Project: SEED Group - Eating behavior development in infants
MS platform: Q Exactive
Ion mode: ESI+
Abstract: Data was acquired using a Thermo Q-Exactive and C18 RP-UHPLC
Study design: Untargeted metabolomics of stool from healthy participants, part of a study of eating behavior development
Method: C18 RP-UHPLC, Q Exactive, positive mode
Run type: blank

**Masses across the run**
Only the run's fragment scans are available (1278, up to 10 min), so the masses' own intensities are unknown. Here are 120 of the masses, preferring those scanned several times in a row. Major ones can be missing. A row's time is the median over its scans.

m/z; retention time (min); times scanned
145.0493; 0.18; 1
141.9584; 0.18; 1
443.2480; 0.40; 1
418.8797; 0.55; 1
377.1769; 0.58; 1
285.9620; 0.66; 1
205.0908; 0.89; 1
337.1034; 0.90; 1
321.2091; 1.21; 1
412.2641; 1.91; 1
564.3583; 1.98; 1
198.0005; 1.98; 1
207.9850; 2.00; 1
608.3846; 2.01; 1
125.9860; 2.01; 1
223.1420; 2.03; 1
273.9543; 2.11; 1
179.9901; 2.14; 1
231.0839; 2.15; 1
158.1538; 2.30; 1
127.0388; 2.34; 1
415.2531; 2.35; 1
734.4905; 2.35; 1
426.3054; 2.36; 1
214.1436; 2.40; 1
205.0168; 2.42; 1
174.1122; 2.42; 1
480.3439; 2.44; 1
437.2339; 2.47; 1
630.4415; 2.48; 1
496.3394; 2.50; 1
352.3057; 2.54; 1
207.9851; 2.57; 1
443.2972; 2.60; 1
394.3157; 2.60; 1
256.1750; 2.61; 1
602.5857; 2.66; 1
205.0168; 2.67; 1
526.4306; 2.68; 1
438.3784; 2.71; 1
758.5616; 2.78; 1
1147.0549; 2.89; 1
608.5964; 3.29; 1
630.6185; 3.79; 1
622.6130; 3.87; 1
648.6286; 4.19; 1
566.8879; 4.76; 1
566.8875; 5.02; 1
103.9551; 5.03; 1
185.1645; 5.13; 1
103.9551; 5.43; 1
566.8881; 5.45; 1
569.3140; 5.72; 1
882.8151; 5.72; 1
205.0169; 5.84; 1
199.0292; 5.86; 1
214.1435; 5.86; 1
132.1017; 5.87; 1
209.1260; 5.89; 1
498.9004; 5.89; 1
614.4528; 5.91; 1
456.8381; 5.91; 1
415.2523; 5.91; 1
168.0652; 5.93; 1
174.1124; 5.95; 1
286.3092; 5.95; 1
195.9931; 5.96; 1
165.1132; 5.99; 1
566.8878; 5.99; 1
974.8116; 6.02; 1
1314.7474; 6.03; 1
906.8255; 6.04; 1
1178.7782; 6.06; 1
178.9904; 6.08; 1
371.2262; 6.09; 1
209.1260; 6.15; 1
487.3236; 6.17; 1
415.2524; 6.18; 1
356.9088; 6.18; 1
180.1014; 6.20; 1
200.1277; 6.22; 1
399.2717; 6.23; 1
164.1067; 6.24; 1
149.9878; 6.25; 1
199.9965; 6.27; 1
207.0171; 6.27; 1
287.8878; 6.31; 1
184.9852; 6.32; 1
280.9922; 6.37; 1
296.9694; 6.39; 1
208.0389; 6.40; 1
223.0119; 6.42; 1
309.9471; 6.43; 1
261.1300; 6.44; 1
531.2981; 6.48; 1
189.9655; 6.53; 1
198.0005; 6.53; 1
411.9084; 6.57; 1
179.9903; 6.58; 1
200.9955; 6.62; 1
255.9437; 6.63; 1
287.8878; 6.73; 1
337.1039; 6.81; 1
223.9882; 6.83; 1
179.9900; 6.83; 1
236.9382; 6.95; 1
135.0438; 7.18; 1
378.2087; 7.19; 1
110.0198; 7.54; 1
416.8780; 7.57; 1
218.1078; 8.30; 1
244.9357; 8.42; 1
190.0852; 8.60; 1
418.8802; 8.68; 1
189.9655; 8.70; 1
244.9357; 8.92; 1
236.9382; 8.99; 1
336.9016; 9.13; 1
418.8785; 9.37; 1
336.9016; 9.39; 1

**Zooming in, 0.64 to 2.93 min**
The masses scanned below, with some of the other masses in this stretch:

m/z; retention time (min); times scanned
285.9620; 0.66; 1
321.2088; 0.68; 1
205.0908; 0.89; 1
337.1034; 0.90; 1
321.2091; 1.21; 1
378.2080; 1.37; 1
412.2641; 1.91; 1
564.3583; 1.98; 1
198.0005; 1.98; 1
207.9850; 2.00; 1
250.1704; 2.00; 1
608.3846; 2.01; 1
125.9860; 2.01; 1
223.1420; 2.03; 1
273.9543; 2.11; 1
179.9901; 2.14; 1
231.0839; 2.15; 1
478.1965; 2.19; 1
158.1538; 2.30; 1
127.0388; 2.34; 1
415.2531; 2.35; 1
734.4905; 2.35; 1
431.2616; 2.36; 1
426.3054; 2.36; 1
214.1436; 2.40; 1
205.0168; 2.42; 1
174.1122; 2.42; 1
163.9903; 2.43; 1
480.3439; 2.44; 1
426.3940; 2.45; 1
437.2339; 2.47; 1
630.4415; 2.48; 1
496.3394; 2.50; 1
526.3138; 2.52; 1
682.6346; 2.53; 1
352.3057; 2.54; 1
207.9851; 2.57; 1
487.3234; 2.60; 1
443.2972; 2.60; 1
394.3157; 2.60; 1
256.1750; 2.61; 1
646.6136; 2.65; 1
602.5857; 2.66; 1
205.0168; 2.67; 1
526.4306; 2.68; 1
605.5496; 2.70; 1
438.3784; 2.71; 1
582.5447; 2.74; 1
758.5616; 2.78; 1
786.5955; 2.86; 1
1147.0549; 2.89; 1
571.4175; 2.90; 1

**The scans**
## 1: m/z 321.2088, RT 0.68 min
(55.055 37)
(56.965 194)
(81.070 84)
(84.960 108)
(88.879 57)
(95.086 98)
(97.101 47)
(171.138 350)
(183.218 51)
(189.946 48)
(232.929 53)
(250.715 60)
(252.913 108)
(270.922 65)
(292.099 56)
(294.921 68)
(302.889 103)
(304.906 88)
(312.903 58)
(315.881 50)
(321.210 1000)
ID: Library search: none. Formula: undetermined. Fragments with one fitting formula: 171.138 C10H19O2+, 97.101 C7H13+, 95.086 C7H11+, 81.070 C6H9+, 55.055 C4H7+.

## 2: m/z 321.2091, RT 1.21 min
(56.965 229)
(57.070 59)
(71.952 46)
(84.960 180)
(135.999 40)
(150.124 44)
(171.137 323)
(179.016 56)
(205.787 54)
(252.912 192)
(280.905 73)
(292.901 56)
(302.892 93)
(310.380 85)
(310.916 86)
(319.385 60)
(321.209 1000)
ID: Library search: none. Formula: undetermined. Fragments with one fitting formula: 150.124 C5H16N3O2+, 57.070 C4H9+.

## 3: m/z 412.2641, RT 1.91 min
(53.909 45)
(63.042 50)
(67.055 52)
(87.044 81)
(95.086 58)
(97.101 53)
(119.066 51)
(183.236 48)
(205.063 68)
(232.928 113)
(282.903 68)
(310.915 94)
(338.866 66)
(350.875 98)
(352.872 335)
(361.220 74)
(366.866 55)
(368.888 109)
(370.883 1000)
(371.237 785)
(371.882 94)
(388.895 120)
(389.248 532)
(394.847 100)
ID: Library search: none. Formula: undetermined. Fragments with one fitting formula: 97.101 C7H13+, 95.086 C7H11+, 87.044 C4H7O2+, 67.055 C5H7+.

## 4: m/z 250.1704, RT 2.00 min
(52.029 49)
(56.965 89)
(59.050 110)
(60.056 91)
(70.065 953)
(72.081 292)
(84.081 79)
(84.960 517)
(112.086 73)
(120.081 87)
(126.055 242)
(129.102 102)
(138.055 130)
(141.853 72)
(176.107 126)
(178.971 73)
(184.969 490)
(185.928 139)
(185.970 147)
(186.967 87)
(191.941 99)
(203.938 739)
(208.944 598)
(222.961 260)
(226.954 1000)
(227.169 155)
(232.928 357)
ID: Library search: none. Formula: undetermined. Fragments with one fitting formula: 59.050 C3H7O+.

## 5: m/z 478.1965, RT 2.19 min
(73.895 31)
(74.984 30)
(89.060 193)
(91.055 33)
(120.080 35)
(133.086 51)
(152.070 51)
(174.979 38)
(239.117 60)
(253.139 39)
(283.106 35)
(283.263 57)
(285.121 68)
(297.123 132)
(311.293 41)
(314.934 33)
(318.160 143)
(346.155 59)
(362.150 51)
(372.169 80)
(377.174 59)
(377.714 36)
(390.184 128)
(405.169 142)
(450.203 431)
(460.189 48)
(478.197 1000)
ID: Likely formula C26H27N3O6 ([M+H]+, ion C26H28N3O6+). (p = 0.77).
Annotated peaks:
- 91.055 C7H7+
- 120.080 C8H10N+
- 152.070 C8H10NO2+
- 239.117 C15H15N2O+
- 283.106 C16H15N2O3+
- 285.121 C13H19NO6+•
- 297.123 C17H17N2O3+
- 318.160 C20H20N3O+
- 346.155 C21H20N3O2+
- 362.150 C21H20N3O3+
- 372.169 C23H22N3O2+
- 377.174 C24H25O4+
- 390.184 C25H26O4+•
- 405.169 C25H25O5+
- 450.203 C25H28N3O5+
- 460.189 C26H26N3O5+
- 478.197 C26H28N3O6+ precursor

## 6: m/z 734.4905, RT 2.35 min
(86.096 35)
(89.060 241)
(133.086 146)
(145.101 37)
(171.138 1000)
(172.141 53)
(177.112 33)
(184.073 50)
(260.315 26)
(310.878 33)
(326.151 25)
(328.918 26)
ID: Tentatively CCCCCCCC(=O)OCCOCCOCCOCCOCCOCCOCCOCCOCCOCCOCCOCCOCCO or a related isomer (C34H68O15, [M+NH4]+). (p = 0.52). Class: Fatty Acyls.
Candidates for C34H68O15 [M+NH4]+, with the chance of each:
- CCCCCCCC(=O)OCCOCCOCCOCCOCCOCCOCCOCCOCCOCCOCCOCCOCCO (42%)
- CCCCC(CC)C(=O)OCCOCCOCCOCCOCCOCCOCCOCCOCCOCCOCCOCCOCCO (4%)
- something else (54%)
Annotated peaks:
- 89.060 C4H9O2+
- 133.086 C6H13O3+
- 171.138 C10H19O2+

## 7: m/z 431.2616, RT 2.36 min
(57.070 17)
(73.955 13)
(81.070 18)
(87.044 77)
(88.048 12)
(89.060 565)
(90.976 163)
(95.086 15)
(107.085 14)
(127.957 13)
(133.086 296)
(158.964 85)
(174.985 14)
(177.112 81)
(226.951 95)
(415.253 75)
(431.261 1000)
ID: Likely formula C20H40O8 ([M+Na]+, ion C20H40NaO8+). This ion alone may not settle the call. (p = 0.93).
Annotated peaks:
- 87.044 C4H7O2+
- 89.060 C4H9O2+
- 133.086 C6H13O3+
- 177.112 C8H17O4+
- 431.261 C20H40NaO8+ precursor

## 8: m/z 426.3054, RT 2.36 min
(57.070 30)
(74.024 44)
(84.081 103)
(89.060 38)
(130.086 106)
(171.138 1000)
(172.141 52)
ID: Elutes with scan 7, and the two masses fit one molecule, C20H40O8, as [M+Na]+ there and [M+NH4]+ here. So this ion is probably C20H44NO8+.
Candidates for C20H40O8 [M+NH4]+, with the chance of each:
- CCCCCCCC(=O)OCCOCCOCCOCCOCCOCCO (39%)
- CCCCC(CC)C(=O)OCCOCCOCCOCCOCCOCCO (17%)
- something else (44%)
Annotated peaks:
- 171.138 C10H19O2+

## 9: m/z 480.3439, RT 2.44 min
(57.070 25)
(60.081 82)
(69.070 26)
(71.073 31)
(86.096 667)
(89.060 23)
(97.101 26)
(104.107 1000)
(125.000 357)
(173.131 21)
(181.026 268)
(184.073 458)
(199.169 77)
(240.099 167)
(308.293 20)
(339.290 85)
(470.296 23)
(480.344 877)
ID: Likely formula C24H50NO6P ([M+H]+, ion C24H51NO6P+). (p = 0.96). Class: Glycerophospholipids.
Annotated peaks:
- 60.081 C3H10N+
- 86.096 C5H12N+
- 104.107 C5H14NO+
- 125.000 C2H6O4P+
- 181.026 C5H10O5P+
- 184.073 C5H15NO4P+
- 199.169 C12H23O2+
- 240.099 C8H19NO5P+
- 339.290 C21H39O3+
- 480.344 C24H51NO6P+ precursor

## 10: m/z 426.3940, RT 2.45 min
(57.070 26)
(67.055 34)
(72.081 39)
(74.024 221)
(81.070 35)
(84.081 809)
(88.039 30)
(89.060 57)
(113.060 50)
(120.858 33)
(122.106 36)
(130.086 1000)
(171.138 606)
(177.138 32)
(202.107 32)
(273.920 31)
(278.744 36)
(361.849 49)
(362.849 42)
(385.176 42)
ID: Best ion formula, uncertain: C26H52NO3+. (p = 0.62).
Annotated peaks:
- 74.024 C2H4NO2+
- 84.081 C5H10N+
- 113.060 C6H9O2+
- 130.086 C6H12NO2+
- 171.138 C10H19O2+

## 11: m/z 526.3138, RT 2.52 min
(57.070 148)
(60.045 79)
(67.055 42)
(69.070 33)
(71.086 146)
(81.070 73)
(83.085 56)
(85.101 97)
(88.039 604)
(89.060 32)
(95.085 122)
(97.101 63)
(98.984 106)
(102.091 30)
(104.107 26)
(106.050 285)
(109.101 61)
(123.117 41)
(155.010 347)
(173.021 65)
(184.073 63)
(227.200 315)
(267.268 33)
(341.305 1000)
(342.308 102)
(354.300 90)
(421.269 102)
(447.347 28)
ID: Lipid LPS 18:0 (C24H48NO9P, [M+H]+); chains and positions are not fixed. (p = 0.93).
Annotated peaks:
- 57.070 C4H9+
- 60.045 C2H6NO+
- 67.055 C5H7+
- 71.086 C5H11+
- 81.070 C6H9+
- 83.085 C6H11+
- 85.101 C6H13+
- 88.039 C3H6NO2+
- 95.085 C7H11+
- 97.101 C7H13+
- 98.984 H4O4P+
- 106.050 C3H8NO3+
- 109.101 C8H13+
- 123.117 C9H15+
- 155.010 C3H8O5P+
- 173.021 C3H10O6P+
- 184.073 C5H15NO4P+
- 227.200 C14H27O2+
- 341.305 C21H41O3+
- 354.300 C21H40NO3+
- 421.269 C21H42O6P+

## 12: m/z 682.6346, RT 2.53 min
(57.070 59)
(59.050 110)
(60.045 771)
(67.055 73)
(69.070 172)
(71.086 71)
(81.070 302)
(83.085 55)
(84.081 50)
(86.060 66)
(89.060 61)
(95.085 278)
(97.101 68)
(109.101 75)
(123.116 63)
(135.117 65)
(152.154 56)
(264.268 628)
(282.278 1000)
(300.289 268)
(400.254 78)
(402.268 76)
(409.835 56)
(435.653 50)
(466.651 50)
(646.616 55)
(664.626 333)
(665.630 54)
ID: The ion is C42H84NO5+. (p = 0.98).
Annotated peaks:
- 57.070 C4H9+
- 59.050 C3H7O+
- 60.045 C2H6NO+
- 67.055 C5H7+
- 69.070 C5H9+
- 71.086 C5H11+
- 81.070 C6H9+
- 83.085 C6H11+
- 84.081 C5H10N+
- 86.060 C4H8NO+
- 95.085 C7H11+
- 97.101 C7H13+
- 109.101 C8H13+
- 123.116 C9H15+
- 135.117 C10H15+
- 264.268 C18H34N+
- 282.278 C18H36NO+
- 300.289 C18H38NO2+
- 646.616 C42H80NO3+
- 664.626 C42H82NO4+

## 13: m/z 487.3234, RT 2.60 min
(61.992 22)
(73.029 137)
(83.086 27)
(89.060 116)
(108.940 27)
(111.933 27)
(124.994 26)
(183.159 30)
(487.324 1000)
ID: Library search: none. Formula: undetermined. Fragments with one fitting formula: 89.060 C4H9O2+, 83.086 C6H11+, 73.029 C3H5O2+. Often a marker: 89.060 (polyethylene glycol unit); isomers are possible.

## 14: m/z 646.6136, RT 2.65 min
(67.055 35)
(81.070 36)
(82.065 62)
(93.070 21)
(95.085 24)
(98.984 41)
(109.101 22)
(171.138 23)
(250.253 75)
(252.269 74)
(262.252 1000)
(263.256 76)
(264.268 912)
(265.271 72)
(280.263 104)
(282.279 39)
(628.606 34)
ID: Level 3: Cer 42:3;O2 | C42H79NO3 | [M+H]+.
Annotated peaks:
- 82.065 C5H8N+
- 250.253 C17H32N+
- 252.269 C17H34N+
- 262.252 C18H32N+
- 264.268 C18H34N+
- 280.263 C18H34NO+

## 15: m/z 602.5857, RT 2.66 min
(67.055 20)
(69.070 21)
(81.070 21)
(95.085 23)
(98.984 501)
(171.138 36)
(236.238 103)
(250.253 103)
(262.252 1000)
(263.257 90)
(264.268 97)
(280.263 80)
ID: A weak lead: Cer 40:2;O2, C40H77NO3, [M+H-H2O]+. (p = 0.63).
Annotated peaks:
- 236.238 C16H30N+
- 250.253 C17H32N+
- 262.252 C18H32N+
- 264.268 C18H34N+
- 280.263 C18H34NO+

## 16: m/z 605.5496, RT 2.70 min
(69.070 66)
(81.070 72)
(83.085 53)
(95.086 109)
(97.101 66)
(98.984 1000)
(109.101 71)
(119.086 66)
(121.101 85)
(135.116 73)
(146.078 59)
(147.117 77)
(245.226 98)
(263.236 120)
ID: Best ion formula, uncertain: C39H73O4+. Some main peaks are unassigned, so the spectrum may be mixed.

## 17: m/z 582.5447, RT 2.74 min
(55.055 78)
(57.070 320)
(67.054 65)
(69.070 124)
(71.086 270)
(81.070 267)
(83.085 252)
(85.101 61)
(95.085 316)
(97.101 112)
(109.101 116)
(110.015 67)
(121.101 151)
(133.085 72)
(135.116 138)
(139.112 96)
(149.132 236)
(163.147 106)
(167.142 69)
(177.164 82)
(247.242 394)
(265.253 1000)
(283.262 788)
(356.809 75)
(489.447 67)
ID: The ion is C36H72NO4+. (p = 0.99). Class: Fatty Acyls.
Annotated peaks:
- 55.055 C4H7+
- 57.070 C4H9+
- 67.054 C5H7+
- 69.070 C5H9+
- 71.086 C5H11+
- 81.070 C6H9+
- 83.085 C6H11+
- 85.101 C6H13+
- 95.085 C7H11+
- 97.101 C7H13+
- 109.101 C8H13+
- 121.101 C9H13+
- 135.116 C10H15+
- 139.112 C9H15O+
- 149.132 C11H17+
- 163.147 C12H19+
- 167.142 C11H19O+
- 177.164 C13H21+
- 247.242 C18H31+
- 265.253 C18H33O+
- 283.262 C18H35O2+

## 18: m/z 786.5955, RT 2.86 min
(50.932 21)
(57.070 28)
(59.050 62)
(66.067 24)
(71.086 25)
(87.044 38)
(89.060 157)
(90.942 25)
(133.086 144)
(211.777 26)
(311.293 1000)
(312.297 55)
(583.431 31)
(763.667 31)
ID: Likely formula C40H80O13 ([M+NH4]+, ion C40H84NO13+). (p = 0.94). Class: Fatty Acyls.
Candidates for C40H80O13 [M+NH4]+, with the chance of each:
- CCCCCCCCCCCCCCCCCC(=O)OCCOCCOCCOCCOCCOCCOCCOCCOCCOCCOCCO (54%)
- something else (46%)
Annotated peaks:
- 59.050 C3H7O+
- 89.060 C4H9O2+
- 133.086 C6H13O3+
- 311.293 C20H39O2+

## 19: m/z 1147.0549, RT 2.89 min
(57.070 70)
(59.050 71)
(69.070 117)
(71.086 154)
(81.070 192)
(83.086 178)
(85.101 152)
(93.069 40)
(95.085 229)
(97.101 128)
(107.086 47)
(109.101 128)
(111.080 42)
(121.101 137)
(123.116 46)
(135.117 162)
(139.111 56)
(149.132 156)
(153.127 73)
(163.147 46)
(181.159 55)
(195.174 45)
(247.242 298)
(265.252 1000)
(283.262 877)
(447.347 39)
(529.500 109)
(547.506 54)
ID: Likely formula C36H68O4 ([2M+NH4]+, ion C72H140NO8+). (p = 0.83). Class: Fatty Acyls. This ion alone may not settle the call.
Annotated peaks:
- 57.070 C4H9+
- 59.050 C3H7O+
- 69.070 C5H9+
- 71.086 C5H11+
- 81.070 C6H9+
- 83.086 C6H11+
- 85.101 C6H13+
- 95.085 C7H11+
- 97.101 C7H13+
- 107.086 C8H11+
- 109.101 C8H13+
- 111.080 C7H11O+
- 121.101 C9H13+
- 123.116 C9H15+
- 135.117 C10H15+
- 139.111 C9H15O+
- 149.132 C11H17+
- 153.127 C10H17O+
- 163.147 C12H19+
- 181.159 C12H21O+
- 195.174 C13H23O+
- 247.242 C18H31+
- 265.252 C18H33O+
- 283.262 C18H35O2+

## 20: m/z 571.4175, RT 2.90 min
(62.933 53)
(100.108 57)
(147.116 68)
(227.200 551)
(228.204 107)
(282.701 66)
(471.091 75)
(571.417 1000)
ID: Best ion formula, uncertain: C30H60NaO8+. (p = 0.70).
Annotated peaks:
- 147.116 C11H15+
- 227.200 C14H27O2+
- 571.417 C30H60NaO8+ precursor

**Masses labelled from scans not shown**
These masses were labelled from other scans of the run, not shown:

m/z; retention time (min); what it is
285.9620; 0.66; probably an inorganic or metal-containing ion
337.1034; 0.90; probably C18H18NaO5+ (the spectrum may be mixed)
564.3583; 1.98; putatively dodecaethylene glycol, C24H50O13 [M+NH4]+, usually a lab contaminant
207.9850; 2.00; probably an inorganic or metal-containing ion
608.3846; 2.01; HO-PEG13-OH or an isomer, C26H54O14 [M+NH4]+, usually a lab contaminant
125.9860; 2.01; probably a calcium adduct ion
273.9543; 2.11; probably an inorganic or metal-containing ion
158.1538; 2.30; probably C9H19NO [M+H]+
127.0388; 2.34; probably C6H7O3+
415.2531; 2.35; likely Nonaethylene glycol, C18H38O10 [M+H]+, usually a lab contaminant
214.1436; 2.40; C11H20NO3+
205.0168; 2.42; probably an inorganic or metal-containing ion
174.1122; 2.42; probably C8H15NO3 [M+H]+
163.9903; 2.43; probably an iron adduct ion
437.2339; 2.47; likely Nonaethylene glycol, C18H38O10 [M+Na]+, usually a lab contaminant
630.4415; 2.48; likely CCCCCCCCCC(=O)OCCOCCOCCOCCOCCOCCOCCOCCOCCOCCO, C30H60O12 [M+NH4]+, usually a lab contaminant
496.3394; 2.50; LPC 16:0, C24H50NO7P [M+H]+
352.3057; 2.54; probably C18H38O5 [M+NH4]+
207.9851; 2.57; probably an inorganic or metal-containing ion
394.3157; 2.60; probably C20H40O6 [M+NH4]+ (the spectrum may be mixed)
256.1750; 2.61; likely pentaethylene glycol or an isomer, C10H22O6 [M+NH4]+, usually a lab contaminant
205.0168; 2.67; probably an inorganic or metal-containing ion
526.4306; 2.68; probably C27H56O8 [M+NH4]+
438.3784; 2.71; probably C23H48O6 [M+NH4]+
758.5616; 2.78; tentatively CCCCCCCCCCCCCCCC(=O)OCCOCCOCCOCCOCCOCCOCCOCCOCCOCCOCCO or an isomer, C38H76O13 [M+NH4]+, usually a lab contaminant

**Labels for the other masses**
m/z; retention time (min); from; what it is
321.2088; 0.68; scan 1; unknown
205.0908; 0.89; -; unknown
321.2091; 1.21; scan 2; unknown
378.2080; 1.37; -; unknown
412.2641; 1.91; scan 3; unknown
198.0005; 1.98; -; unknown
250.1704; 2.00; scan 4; unknown
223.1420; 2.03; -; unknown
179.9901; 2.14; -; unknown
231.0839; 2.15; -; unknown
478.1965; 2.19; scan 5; probably C26H27N3O6 [M+H]+
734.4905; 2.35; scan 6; tentatively CCCCCCCC(=O)OCCOCCOCCOCCOCCOCCOCCOCCOCCOCCOCCOCCOCCO or an isomer, C34H68O15 [M+NH4]+, usually a lab contaminant
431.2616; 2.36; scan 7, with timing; probably [M+Na]+ of the molecule that gives 426.3054 (C20H40O8)
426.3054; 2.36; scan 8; probably C20H40O8 [M+NH4]+
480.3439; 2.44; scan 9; probably C24H50NO6P [M+H]+
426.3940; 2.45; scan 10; tentatively C26H52NO3+
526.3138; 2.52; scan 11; LPS 18:0, C24H48NO9P [M+H]+
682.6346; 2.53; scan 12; C42H84NO5+
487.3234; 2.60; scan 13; unknown
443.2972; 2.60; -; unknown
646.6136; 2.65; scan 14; Cer 42:3;O2, C42H79NO3 [M+H]+
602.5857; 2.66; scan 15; tentatively Cer 40:2;O2, C40H77NO3 [M+H-H2O]+
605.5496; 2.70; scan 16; tentatively C39H73O4+ (the spectrum may be mixed)
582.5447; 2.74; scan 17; C36H72NO4+
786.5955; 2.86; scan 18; probably C40H80O13 [M+NH4]+
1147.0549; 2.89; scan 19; probably C36H68O4 [2M+NH4]+
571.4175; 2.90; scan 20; tentatively C30H60NaO8+

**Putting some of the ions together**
- At 2.36 min, 2 masses probably come from one molecule, C20H40O8: 426.3054 [M+NH4]+ and 431.2616 [M+Na]+.